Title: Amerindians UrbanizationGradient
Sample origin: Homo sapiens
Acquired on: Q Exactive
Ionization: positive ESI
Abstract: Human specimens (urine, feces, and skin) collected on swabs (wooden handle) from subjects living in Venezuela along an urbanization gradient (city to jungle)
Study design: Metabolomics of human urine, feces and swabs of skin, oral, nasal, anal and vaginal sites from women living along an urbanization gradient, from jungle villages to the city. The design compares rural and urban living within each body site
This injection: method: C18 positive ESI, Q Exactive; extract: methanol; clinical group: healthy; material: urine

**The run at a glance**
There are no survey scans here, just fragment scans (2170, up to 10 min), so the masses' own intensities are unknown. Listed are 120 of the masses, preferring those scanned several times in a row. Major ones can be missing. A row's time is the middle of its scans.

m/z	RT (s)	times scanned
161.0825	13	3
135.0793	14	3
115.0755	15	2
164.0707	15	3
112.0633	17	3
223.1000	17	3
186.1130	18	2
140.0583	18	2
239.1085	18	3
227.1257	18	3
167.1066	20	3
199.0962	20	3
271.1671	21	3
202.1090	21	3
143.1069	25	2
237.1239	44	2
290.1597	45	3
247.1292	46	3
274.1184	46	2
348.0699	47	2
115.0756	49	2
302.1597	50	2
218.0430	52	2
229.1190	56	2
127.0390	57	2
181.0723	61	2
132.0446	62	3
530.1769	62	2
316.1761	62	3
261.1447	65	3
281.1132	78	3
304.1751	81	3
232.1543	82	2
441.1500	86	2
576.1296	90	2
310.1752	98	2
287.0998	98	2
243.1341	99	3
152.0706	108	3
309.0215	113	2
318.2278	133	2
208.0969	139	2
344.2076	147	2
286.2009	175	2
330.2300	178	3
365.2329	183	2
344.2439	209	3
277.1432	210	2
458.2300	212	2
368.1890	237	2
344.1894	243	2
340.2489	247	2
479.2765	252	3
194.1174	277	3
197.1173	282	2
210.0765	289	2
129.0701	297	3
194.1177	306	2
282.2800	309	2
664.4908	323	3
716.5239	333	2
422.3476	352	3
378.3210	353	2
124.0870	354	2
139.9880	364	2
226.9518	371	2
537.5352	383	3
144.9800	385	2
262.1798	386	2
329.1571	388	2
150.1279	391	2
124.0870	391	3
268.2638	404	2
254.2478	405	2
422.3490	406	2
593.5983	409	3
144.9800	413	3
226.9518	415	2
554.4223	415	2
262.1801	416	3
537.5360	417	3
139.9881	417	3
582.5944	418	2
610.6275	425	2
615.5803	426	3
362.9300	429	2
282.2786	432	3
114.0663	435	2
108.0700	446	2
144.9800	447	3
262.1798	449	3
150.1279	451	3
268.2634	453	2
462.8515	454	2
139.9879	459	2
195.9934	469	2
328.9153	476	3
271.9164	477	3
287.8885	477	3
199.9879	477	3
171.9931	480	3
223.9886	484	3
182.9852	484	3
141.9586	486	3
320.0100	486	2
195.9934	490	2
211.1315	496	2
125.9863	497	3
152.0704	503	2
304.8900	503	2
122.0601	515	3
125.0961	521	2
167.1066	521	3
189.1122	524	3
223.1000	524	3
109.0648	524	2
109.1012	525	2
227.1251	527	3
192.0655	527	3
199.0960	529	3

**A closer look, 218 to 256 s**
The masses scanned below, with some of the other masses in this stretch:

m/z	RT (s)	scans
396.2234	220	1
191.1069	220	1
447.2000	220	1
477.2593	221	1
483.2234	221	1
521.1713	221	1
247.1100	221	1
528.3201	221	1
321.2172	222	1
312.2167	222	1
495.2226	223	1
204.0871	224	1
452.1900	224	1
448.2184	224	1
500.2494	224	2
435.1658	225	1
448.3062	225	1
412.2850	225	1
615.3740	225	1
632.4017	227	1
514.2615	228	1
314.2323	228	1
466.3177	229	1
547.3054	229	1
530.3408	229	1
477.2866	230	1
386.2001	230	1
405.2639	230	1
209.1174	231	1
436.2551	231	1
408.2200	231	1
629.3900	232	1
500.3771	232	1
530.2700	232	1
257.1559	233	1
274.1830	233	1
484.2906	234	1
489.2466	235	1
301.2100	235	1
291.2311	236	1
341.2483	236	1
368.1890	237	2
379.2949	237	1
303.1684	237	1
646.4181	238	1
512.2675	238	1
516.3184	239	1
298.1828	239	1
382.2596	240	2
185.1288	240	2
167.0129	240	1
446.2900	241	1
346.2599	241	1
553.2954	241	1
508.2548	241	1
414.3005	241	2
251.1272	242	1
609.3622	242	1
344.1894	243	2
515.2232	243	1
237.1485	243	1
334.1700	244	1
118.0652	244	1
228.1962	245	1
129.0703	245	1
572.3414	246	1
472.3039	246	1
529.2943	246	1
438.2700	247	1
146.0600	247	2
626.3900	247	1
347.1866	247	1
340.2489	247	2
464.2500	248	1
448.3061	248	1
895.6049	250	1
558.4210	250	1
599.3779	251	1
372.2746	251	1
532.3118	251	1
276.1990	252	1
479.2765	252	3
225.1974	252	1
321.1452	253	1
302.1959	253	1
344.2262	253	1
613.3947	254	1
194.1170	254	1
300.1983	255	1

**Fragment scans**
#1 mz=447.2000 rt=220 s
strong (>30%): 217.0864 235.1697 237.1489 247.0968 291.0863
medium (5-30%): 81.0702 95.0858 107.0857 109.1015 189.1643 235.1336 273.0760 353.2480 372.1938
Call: Small ions: 109.1015 C8H13+, 107.0857 C8H11+, 95.0858 C7H11+, 81.0702 C6H9+.

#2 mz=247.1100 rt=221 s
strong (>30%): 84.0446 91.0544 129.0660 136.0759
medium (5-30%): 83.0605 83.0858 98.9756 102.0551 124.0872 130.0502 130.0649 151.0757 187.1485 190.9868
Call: Small ions: 130.0502 C5H8NO3+, 129.0660 C5H9N2O2+, 102.0551 C4H8NO2+, 91.0544 C7H7+, 84.0446 C4H6NO+, 83.0858 C6H11+, 83.0605 C4H7N2+. Formula candidates: C10H19N2O3S+, score 0.29.

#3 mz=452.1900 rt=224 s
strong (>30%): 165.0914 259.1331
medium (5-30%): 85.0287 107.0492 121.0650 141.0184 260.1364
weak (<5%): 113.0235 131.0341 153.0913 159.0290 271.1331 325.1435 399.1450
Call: Small ions: 85.0287 C4H5O2+. Formula candidates: C22H30NO9+, score 0.14.

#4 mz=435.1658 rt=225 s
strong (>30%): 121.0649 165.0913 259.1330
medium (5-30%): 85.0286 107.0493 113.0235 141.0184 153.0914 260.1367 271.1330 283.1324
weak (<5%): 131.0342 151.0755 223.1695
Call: Ion C22H27O9+, likely [M+H]+ of C22H26O9; structure open. Confidence 0.79.
Peak formulas, by exact mass: 85.0286 C4H5O2+; 107.0493 C7H7O+; 113.0235 C5H5O3+; 121.0649 C8H9O+; 131.0342 C5H7O4+; 141.0184 C6H5O4+; 151.0755 C9H11O2+; 153.0914 C9H13O2+; 165.0913 C10H13O2+; 223.1695 C14H23O2+; 259.1330 C16H19O3+; 271.1330 C17H19O3+; 283.1324 C18H19O3+

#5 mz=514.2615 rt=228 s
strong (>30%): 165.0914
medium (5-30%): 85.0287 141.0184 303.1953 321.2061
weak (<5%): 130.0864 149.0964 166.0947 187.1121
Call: Best ion formula, uncertain: C23H41NNaO10+. Another ion of the same compound would help confirm this. Confidence 0.78.
Peak formulas, by exact mass: 85.0287 C4H5O2+; 141.0184 C6H5O4+; 165.0914 C10H13O2+; 321.2061 C19H29O4+

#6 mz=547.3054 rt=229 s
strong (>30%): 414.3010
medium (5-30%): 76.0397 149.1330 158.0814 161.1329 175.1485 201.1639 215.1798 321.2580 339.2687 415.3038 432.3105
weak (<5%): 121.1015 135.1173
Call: Ion formula C26H47N2O8S+; adduct and structure open.

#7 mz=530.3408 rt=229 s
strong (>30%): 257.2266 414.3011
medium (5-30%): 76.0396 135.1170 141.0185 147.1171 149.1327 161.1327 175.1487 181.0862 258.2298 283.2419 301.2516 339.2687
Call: Small ions: 161.1327 C12H17+, 149.1327 C11H17+, 147.1171 C11H15+, 135.1170 C10H15+, 76.0396 C2H6NO2+. Formula candidates: C30H48N3O3S+, score 0.13.

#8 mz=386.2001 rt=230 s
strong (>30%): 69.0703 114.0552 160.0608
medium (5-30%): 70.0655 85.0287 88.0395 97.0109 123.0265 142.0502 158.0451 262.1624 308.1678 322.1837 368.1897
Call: Best ion formula, uncertain: C19H32NO5S+. Confidence 0.81.
Peak formulas, by exact mass: 69.0703 C5H9+; 70.0655 C4H8N+; 85.0287 C4H5O2+; 88.0395 C3H6NO2+; 97.0109 C5H5S+; 114.0552 C5H8NO2+; 123.0265 C7H7S+; 142.0502 C6H8NO3+; 158.0451 C6H8NO4+; 160.0608 C6H10NO4+; 262.1624 C16H24NS+; 308.1678 C17H26NO2S+ (loss of C2H6O3); 322.1837 C18H28NO2S+ (loss of CH2O2 + H2O); 368.1897 C19H30NO4S+ (loss of H2O)

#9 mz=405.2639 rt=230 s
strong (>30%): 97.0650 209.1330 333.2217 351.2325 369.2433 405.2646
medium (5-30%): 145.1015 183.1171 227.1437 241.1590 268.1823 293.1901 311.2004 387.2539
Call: Tentatively 7alpha,12alpha-dihydroxy-3-oxochol-4-en-24-oate, CC(CCC(=O)O)C1CCC2C3C(O)CC4=CC(=O)CCC4(C)C3CC(O)C12C or a related isomer (C24H36O5, [M+H]+). Confidence 0.51. Likely class: Steroids and steroid derivatives.
Possible structures for C24H36O5 [M+H]+ (probability): 0.36 7alpha,12alpha-dihydroxy-3-oxochol-4-en-24-oate, CC(CCC(=O)O)C1CCC2C3C(O)CC4=CC(=O)CCC4(C)C3CC(O)C12C; 0.12 3alpha,12alpha-Dihydroxy-6-oxo-5beta-chol-7-en-24-oic Acid, CC(CCC(=O)O)C1CCC2C3=CC(=O)C4CC(O)CCC4(C)C3CC(O)C21C; 0.52 none of these
Peak formulas, by exact mass: 97.0650 C6H9O+; 145.1015 C11H13+; 183.1171 C14H15+; 209.1330 C16H17+; 227.1437 C16H19O+; 241.1590 C17H21O+; 268.1823 C19H24O+•; 293.1901 C21H25O+; 311.2004 C21H27O2+; 333.2217 C24H29O+; 351.2325 C24H31O2+ (loss of 3 H2O); 369.2433 C24H33O3+ (loss of 2 H2O); 387.2539 C24H35O4+ (loss of H2O); 405.2646 precursor

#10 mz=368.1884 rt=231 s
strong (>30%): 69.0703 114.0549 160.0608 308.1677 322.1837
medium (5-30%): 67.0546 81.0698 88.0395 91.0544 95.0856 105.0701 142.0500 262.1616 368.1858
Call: Ion C19H30NO4S+, likely [M+H]+ of C19H29NO4S; structure open. Confidence 0.75.
Peak formulas, by exact mass: 67.0546 C5H7+; 69.0703 C5H9+; 81.0698 C6H9+; 88.0395 C3H6NO2+; 91.0544 C7H7+; 95.0856 C7H11+; 105.0701 C8H9+; 114.0549 C5H8NO2+; 142.0500 C6H8NO3+; 160.0608 C6H10NO4+; 262.1616 C16H24NS+; 308.1677 C17H26NO2S+ (loss of C2H4O2); 322.1837 C18H28NO2S+ (loss of CH2O2); 368.1858 precursor

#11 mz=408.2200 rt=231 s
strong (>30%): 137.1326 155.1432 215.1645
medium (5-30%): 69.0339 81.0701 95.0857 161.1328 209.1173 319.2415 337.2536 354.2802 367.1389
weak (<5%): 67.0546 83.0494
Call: Ion C18H34NO9+, likely [M+NH4]+ of C18H30O9; structure open. Confidence 0.79.
Peak formulas, by exact mass: 67.0546 C5H7+; 69.0339 C4H5O+; 81.0701 C6H9+; 83.0494 C5H7O+; 95.0857 C7H11+; 137.1326 C10H17+; 155.1432 C10H19O+; 161.1328 C12H17+; 209.1173 C12H17O3+; 215.1645 C12H23O3+

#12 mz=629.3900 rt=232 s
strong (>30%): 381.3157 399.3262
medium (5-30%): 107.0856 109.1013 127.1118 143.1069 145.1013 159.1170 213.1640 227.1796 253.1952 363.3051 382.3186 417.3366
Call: Ion C33H57O11+, likely [M+H]+ of C33H56O11; structure open. Confidence 0.93. Likely class: Steroids and steroid derivatives.
Peak formulas, by exact mass: 107.0856 C8H11+; 109.1013 C8H13+; 127.1118 C8H15O+; 143.1069 C8H15O2+; 145.1013 C11H13+; 159.1170 C12H15+; 213.1640 C16H21+; 227.1796 C17H23+; 253.1952 C19H25+; 399.3262 C27H43O2+; 417.3366 C27H45O3+

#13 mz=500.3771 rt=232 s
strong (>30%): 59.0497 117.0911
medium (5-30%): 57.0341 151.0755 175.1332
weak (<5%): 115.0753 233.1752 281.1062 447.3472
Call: [M+NH4]+ of C24H50O9, probably PPG (8), CC(O)COC(C)COC(C)COC(C)COC(C)COC(C)COC(C)COC(C)CO. Confidence 0.72. Likely class: Organooxygen compounds.
Possible structures for C24H50O9 [M+NH4]+ (probability): 0.72 PPG (8), CC(O)COC(C)COC(C)COC(C)COC(C)COC(C)COC(C)COC(C)CO; 0.06 CC(O)COC(C)COC(C)COC(C)COCC(C)OCC(C)OCC(C)OCC(C)O; 0.22 none of these
Peak formulas, by exact mass: 57.0341 C3H5O+; 59.0497 C3H7O+; 117.0911 C6H13O2+; 151.0755 C9H11O2+; 175.1332 C9H19O3+; 233.1752 C12H25O4+

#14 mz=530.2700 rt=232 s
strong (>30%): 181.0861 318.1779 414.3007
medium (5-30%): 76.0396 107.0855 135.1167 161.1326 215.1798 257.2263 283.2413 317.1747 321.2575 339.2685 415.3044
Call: Small ions: 161.1326 C12H17+, 135.1167 C10H15+, 107.0855 C8H11+, 76.0396 C2H6NO2+. Formula candidates: C26H45NO6PS+, score 0.13.

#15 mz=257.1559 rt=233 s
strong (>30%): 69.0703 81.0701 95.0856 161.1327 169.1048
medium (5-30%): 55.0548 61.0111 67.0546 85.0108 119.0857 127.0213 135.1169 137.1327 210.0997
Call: Best ion formula, uncertain: C14H25O2S+. Confidence 0.72.
Peak formulas, by exact mass: 55.0548 C4H7+; 61.0111 C2H5S+; 67.0546 C5H7+; 69.0703 C5H9+; 81.0701 C6H9+; 85.0108 C4H5S+; 95.0856 C7H11+; 119.0857 C9H11+; 127.0213 C6H7OS+; 135.1169 C10H15+; 137.1327 C10H17+; 161.1327 C12H17+; 169.1048 C10H17S+ (loss of C4H8O2)

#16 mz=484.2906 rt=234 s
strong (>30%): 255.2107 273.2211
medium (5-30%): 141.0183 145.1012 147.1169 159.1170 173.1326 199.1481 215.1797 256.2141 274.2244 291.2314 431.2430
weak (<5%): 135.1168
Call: Likely Androsterone glucuronide, CC12CCC3C(CCC4CC(OC5OC(C(=O)O)C(O)C(O)C5O)CCC43C)C1CCC2=O or a close isomer (C25H38O8, [M+NH4]+). Confidence 0.75. Likely class: Steroids and steroid derivatives.
Peak formulas, by exact mass: 135.1168 C10H15+; 141.0183 C6H5O4+; 145.1012 C11H13+; 147.1169 C11H15+; 159.1170 C12H15+; 173.1326 C13H17+; 199.1481 C15H19+; 215.1797 C16H23+; 255.2107 C19H27+; 273.2211 C19H29O+; 291.2314 C19H31O2+; 431.2430 C25H35O6+ (loss of 2 H2O + NH3)

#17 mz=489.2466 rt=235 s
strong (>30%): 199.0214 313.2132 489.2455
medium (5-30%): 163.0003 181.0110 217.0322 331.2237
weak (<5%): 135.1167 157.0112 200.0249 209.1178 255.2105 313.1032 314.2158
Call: Elutes with scan 16, and together they fit one molecule, C25H38O8, as [M+NH4]+ there and [M+Na]+ here. Likely Androsterone glucuronide, CC12CCC3C(CCC4CC(OC5OC(C(=O)O)C(O)C(O)C5O)CCC43C)C1CCC2=O or a close isomer (C25H38O8, [M+Na]+). Confidence 0.88. Likely class: Steroids and steroid derivatives.
Peak formulas, by exact mass: 157.0112 C4H6NaO5+; 163.0003 C6H4NaO4+; 181.0110 C6H6NaO5+; 199.0214 C6H8NaO6+; 217.0322 C6H10NaO7+; 313.2132 C19H30NaO2+; 331.2237 C19H32NaO3+; 489.2455 precursor

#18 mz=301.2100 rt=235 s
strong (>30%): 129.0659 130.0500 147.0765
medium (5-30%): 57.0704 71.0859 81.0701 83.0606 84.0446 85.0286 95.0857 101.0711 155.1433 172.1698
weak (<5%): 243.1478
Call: Small ions: 101.0711 C4H9N2O+, 95.0857 C7H11+, 85.0286 C4H5O2+, 84.0446 C4H6NO+, 83.0606 C4H7N2+, 81.0701 C6H9+, 71.0859 C5H11+, 57.0704 C4H9+.

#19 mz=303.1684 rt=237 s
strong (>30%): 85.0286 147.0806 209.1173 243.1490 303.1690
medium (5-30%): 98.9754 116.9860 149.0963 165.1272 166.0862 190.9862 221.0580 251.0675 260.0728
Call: Small ions: 85.0286 C4H5O2+.

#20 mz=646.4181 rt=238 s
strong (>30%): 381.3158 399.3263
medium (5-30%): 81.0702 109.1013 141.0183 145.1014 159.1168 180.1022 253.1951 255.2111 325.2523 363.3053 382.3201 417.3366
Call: Ion C33H60NO11+, likely [M+NH4]+ of C33H56O11; structure open.

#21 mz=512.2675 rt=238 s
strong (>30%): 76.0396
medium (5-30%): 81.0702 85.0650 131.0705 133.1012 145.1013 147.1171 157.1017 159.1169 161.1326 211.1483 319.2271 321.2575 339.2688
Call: Ion C26H42NO7S+, likely [M+H]+ of C26H41NO7S; structure open. Confidence 0.71. Likely class: Steroids and steroid derivatives.
Possible structures (probability): 0.27 CC(CCC(=O)NCC(=O)O)C1CCC2C3CC=C4CC(OS(=O)(=O)O)CCC4(C)C3CCC12C as [M+H]+; 0.05 CC(CCC(=O)NCC(=O)O)C1CCC2C3C(O)CC4CC(OS(=O)(=O)O)CCC4(C)C3CCC12C as [M+H-H2O]+; 0.68 none of these
Peak formulas, by exact mass: 76.0396 C2H6NO2+; 81.0702 C6H9+; 85.0650 C5H9O+; 131.0705 C6H11O3+; 133.1012 C10H13+; 145.1013 C11H13+; 147.1171 C11H15+; 157.1017 C12H13+; 159.1169 C12H15+; 161.1326 C12H17+; 211.1483 C16H19+; 319.2271 C20H31O3+; 321.2575 C24H33+; 339.2688 C24H35O+

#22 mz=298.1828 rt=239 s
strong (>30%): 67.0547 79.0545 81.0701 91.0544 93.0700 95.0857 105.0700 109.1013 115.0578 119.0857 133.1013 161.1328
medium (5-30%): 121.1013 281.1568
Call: Precursor loses NH3 to 281.1568. Formula candidates: C16H28NO2S+, score 0.84. Under C16H28NO2S+: assigned product ions: 281.1568 C16H25O2S+, 161.1328 C12H17+, 133.1013 C10H13+, 121.1013 C9H13+, 119.0857 C9H11+, 115.0578 C6H11S+, 109.1013 C8H13+, 105.0700 C8H9+, 95.0857 C7H11+, 93.0700 C7H9+, 91.0544 C7H7+, 81.0701 C6H9+, 79.0545 C6H7+, 67.0547 C5H7+.

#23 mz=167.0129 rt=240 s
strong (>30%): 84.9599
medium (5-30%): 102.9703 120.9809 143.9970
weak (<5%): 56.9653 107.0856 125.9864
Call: Likely inorganic or metal-containing ion. Confidence 0.80.

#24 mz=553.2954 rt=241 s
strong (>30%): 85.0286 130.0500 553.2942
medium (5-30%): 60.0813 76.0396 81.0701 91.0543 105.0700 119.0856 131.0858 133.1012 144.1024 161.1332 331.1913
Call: Small ions: 161.1332 C12H17+, 144.1024 C7H14NO2+, 133.1012 C10H13+, 131.0858 C10H11+, 130.0500 C5H8NO3+, 119.0856 C9H11+, 105.0700 C8H9+, 91.0543 C7H7+, 85.0286 C4H5O2+, 81.0701 C6H9+, 76.0396 C2H6NO2+, 60.0813 C3H10N+. Formula candidates: C28H45N2O7S+, score 0.16.

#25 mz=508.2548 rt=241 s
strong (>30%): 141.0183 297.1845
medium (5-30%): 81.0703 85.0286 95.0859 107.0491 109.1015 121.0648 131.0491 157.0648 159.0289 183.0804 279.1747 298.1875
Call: Ion C26H38NO9+, likely [M+NH4]+ of C26H34O9; structure open. Confidence 0.74.
Peak formulas, by exact mass: 81.0703 C6H9+; 85.0286 C4H5O2+; 95.0859 C7H11+; 107.0491 C7H7O+; 109.1015 C8H13+; 121.0648 C8H9O+; 131.0491 C9H7O+; 141.0183 C6H5O4+; 157.0648 C11H9O+; 159.0289 C6H7O5+; 183.0804 C13H11O+; 279.1747 C20H23O+; 297.1845 C20H25O2+

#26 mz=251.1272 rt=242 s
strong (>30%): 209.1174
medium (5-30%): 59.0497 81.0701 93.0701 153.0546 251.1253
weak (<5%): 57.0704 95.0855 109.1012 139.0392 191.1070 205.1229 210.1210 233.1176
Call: Best ion formula, uncertain: C14H19O4+. Possibly formed in the source. Confidence 0.88.
Peak formulas, by exact mass: 57.0704 C4H9+; 59.0497 C3H7O+; 81.0701 C6H9+; 93.0701 C7H9+; 95.0855 C7H11+; 109.1012 C8H13+; 139.0392 C7H7O3+; 153.0546 C8H9O3+ (loss of C6H10O); 191.1070 C12H15O2+ (loss of C2H4O2); 205.1229 C13H17O2+ (loss of CH2O2); 209.1174 C12H17O3+ (loss of C2H2O); 233.1176 C14H17O3+ (loss of H2O); 251.1253 precursor

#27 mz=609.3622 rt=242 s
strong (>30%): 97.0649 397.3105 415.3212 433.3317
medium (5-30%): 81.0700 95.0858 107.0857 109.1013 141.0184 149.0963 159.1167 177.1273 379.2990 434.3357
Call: Ion C33H53O10+, likely [M+H]+ of C33H52O10; structure open. Confidence 0.89. Likely class: Steroids and steroid derivatives.
Peak formulas, by exact mass: 81.0700 C6H9+; 95.0858 C7H11+; 97.0649 C6H9O+; 107.0857 C8H11+; 109.1013 C8H13+; 141.0184 C6H5O4+; 149.0963 C10H13O+; 159.1167 C12H15+; 177.1273 C12H17O+; 379.2990 C27H39O+; 397.3105 C27H41O2+; 415.3212 C27H43O3+; 433.3317 C27H45O4+

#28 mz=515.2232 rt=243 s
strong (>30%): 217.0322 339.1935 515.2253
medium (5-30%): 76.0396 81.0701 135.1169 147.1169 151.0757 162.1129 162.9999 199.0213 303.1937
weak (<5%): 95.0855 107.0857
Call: Ion C26H36NaO9+, likely [M+Na]+ of C26H36O9; structure open. A better scan would help confirm this. Confidence 0.76.
Peak formulas, by exact mass: 81.0701 C6H9+; 135.1169 C10H15+; 147.1169 C11H15+; 151.0757 C9H11O2+; 162.9999 C6H4NaO4+; 199.0213 C6H8NaO6+; 217.0322 C6H10NaO7+; 303.1937 C17H28NaO3+; 339.1935 C20H28NaO3+; 515.2253 precursor

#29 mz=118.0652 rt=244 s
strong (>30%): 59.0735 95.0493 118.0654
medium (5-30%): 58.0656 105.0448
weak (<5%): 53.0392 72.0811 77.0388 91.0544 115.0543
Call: Ion formula C8H8N+; adduct and structure open.

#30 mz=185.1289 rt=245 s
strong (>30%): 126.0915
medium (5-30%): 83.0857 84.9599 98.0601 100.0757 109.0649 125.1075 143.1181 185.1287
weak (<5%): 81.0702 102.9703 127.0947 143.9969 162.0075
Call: Ion C9H17N2O2+, likely [M+H]+ of C9H16N2O2; structure open. Confidence 0.78.
Possible structures for C9H16N2O2 [M+H]+ (probability): 0.34 N-[3-(2-oxopyrrolidin-1-yl)propyl]acetamide, CC(=O)NCCCN1CCCC1=O; 0.66 none of these
Peak formulas, by exact mass: 83.0857 C6H11+; 98.0601 C5H8NO+ (loss of C4H9NO); 100.0757 C5H10NO+ (loss of C4H7NO); 109.0649 C7H9O+ (loss of C2H8N2O); 125.1075 C7H13N2+ (loss of C2H4O2); 126.0915 C7H12NO+ (loss of C2H5NO); 143.1181 C7H15N2O+ (loss of C2H2O); 185.1287 precursor

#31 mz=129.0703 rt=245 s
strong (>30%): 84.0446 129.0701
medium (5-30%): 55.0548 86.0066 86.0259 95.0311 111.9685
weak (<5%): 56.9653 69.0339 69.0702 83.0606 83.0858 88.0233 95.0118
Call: Best ion formula, uncertain: C10H9+.

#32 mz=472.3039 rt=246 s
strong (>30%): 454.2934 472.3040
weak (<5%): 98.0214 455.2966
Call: Likely Glycoursodeoxycholic acid, CC(CCC(=O)NCC(=O)O)C1CCC2C3C(O)CC4CC(O)CCC4(C)C3CCC12C or a close isomer (C26H43NO5, [M+Na]+). Confidence 0.81. Likely class: Steroids and steroid derivatives.
Possible structures for C26H43NO5 [M+Na]+ (probability): 0.22 Glycoursodeoxycholic acid, CC(CCC(=O)NCC(=O)O)C1CCC2C3C(O)CC4CC(O)CCC4(C)C3CCC12C; 0.07 Glycohyodeoxycholic acid, CC(CCC(=O)NCC(=O)O)C1CCC2C3CC(O)C4CC(O)CCC4(C)C3CCC12C; 0.06 glycodeoxycholic acid, CC(CCC(=O)NCC(=O)O)C1CCC2C3CCC4CC(O)CCC4(C)C3CC(O)C12C; 0.65 none of these
Peak formulas, by exact mass: 98.0214 C2H5NNaO2+; 454.2934 C26H41NNaO4+ (loss of H2O); 472.3040 precursor

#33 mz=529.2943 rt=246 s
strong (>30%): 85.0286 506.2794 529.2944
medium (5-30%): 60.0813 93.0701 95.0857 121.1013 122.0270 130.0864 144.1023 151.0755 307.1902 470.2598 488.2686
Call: Small ions: 144.1023 C7H14NO2+, 121.1013 C9H13+, 95.0857 C7H11+, 93.0701 C7H9+, 85.0286 C4H5O2+, 60.0813 C3H10N+.

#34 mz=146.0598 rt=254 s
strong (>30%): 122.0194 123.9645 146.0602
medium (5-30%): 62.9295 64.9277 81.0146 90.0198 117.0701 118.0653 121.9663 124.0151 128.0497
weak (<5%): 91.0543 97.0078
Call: Best ion formula, uncertain: C9H8NO+. Some main peaks are unassigned, so the spectrum may be mixed.

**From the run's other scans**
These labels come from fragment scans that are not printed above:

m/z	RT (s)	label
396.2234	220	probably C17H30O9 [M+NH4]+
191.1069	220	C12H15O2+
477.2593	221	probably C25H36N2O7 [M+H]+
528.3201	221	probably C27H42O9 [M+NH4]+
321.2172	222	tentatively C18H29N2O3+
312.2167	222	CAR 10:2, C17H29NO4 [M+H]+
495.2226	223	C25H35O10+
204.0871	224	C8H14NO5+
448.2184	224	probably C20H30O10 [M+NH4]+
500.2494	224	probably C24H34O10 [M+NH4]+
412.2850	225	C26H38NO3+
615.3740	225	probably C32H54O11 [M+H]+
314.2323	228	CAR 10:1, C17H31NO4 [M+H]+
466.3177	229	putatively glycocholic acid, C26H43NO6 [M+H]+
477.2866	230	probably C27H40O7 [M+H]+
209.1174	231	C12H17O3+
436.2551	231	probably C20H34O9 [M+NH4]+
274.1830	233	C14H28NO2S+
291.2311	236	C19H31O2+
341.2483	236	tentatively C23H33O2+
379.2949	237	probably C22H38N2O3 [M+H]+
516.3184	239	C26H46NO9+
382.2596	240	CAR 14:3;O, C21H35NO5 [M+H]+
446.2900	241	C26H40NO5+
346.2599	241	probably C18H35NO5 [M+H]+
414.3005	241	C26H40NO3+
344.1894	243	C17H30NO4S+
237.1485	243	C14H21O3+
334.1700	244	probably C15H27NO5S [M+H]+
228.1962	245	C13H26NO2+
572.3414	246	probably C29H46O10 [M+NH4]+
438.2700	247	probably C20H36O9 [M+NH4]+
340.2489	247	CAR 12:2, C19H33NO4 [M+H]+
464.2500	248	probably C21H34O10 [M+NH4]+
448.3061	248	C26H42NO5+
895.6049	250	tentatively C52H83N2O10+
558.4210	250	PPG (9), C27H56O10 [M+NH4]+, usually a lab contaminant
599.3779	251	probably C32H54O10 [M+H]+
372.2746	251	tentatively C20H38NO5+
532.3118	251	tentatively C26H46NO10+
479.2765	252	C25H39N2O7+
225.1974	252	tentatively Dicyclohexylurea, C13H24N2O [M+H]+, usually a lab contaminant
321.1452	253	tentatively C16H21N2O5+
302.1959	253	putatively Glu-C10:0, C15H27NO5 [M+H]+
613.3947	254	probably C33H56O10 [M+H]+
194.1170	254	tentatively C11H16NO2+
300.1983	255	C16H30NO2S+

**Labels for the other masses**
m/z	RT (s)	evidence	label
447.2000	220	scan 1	unknown
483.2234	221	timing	probably [M+H]+ of the molecule that gives 500.2494 (C24H34O10)
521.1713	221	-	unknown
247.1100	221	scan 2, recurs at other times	unknown (perhaps background, or a peak's tail)
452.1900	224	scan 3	unknown
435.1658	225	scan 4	probably C22H26O9 [M+H]+
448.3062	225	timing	probably [M+H-H2O]+ of the molecule that gives 466.3177 (putatively glycocholic acid)
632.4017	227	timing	probably [M+NH4]+ of the molecule that gives 615.3740 (C32H54O11)
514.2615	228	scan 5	tentatively C23H41NNaO10+
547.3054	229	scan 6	probably C26H47N2O8S+
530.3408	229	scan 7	unknown
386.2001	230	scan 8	tentatively C19H32NO5S+
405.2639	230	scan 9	tentatively 7alpha,12alpha-dihydroxy-3-oxochol-4-en-24-oate or an isomer, C24H36O5 [M+H]+
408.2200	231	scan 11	probably C18H30O9 [M+NH4]+
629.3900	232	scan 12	probably C33H56O11 [M+H]+
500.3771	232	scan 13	likely PPG (8), C24H50O9 [M+NH4]+, usually a lab contaminant
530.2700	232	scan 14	unknown
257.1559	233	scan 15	tentatively C14H25O2S+
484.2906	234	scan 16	likely Androsterone glucuronide or an isomer, C25H38O8 [M+NH4]+
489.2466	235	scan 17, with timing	probably [M+Na]+ of the molecule that gives 484.2906 (likely Androsterone glucuronide or an isomer)
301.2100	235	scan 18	unknown
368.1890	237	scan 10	probably C19H29NO4S [M+H]+
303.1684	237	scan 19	unknown
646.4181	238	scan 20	probably C33H56O11 [M+NH4]+
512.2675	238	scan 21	probably C26H41NO7S [M+H]+
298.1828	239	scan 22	unknown
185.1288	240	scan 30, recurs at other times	probably C9H16N2O2 [M+H]+ (perhaps background, or a peak's tail)
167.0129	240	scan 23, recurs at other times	probably an inorganic or metal-containing ion (perhaps background, or a peak's tail)
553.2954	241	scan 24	unknown
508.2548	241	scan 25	probably C26H34O9 [M+NH4]+
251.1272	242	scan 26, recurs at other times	tentatively C14H19O4+ (perhaps background, or a peak's tail)
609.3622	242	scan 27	probably C33H52O10 [M+H]+
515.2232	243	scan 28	probably C26H36O9 [M+Na]+
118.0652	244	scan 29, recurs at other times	probably C8H8N+ (perhaps background, or a peak's tail)
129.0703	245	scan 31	tentatively C10H9+
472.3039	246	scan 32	likely Glycoursodeoxycholic acid or an isomer, C26H43NO5 [M+Na]+
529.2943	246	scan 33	unknown
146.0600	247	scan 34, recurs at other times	tentatively C9H8NO+ (the spectrum may be mixed) (perhaps background, or a peak's tail)
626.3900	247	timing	probably [M+NH4]+ of the molecule that gives 609.3622 (C33H52O10)
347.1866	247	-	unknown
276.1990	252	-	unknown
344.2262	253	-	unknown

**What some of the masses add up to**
- At 224 s, 2 masses probably come from one molecule, C24H34O10: 500.2494 [M+NH4]+ and 483.2234 [M+H]+.
- At 225 s, 2 masses probably come from one molecule, C32H54O11: 615.3740 [M+H]+ and 632.4017 [M+NH4]+.
- At 229 s, 2 masses probably come from one molecule, putatively glycocholic acid (C26H43NO6): 466.3177 [M+H]+ and 448.3062 [M+H-H2O]+.
- At 234 s, 2 masses probably come from one molecule, likely Androsterone glucuronide or an isomer (C25H38O8): 484.2906 [M+NH4]+ and 489.2466 [M+Na]+.
- At 242 s, 2 masses probably come from one molecule, C33H52O10: 609.3622 [M+H]+ and 626.3900 [M+NH4]+.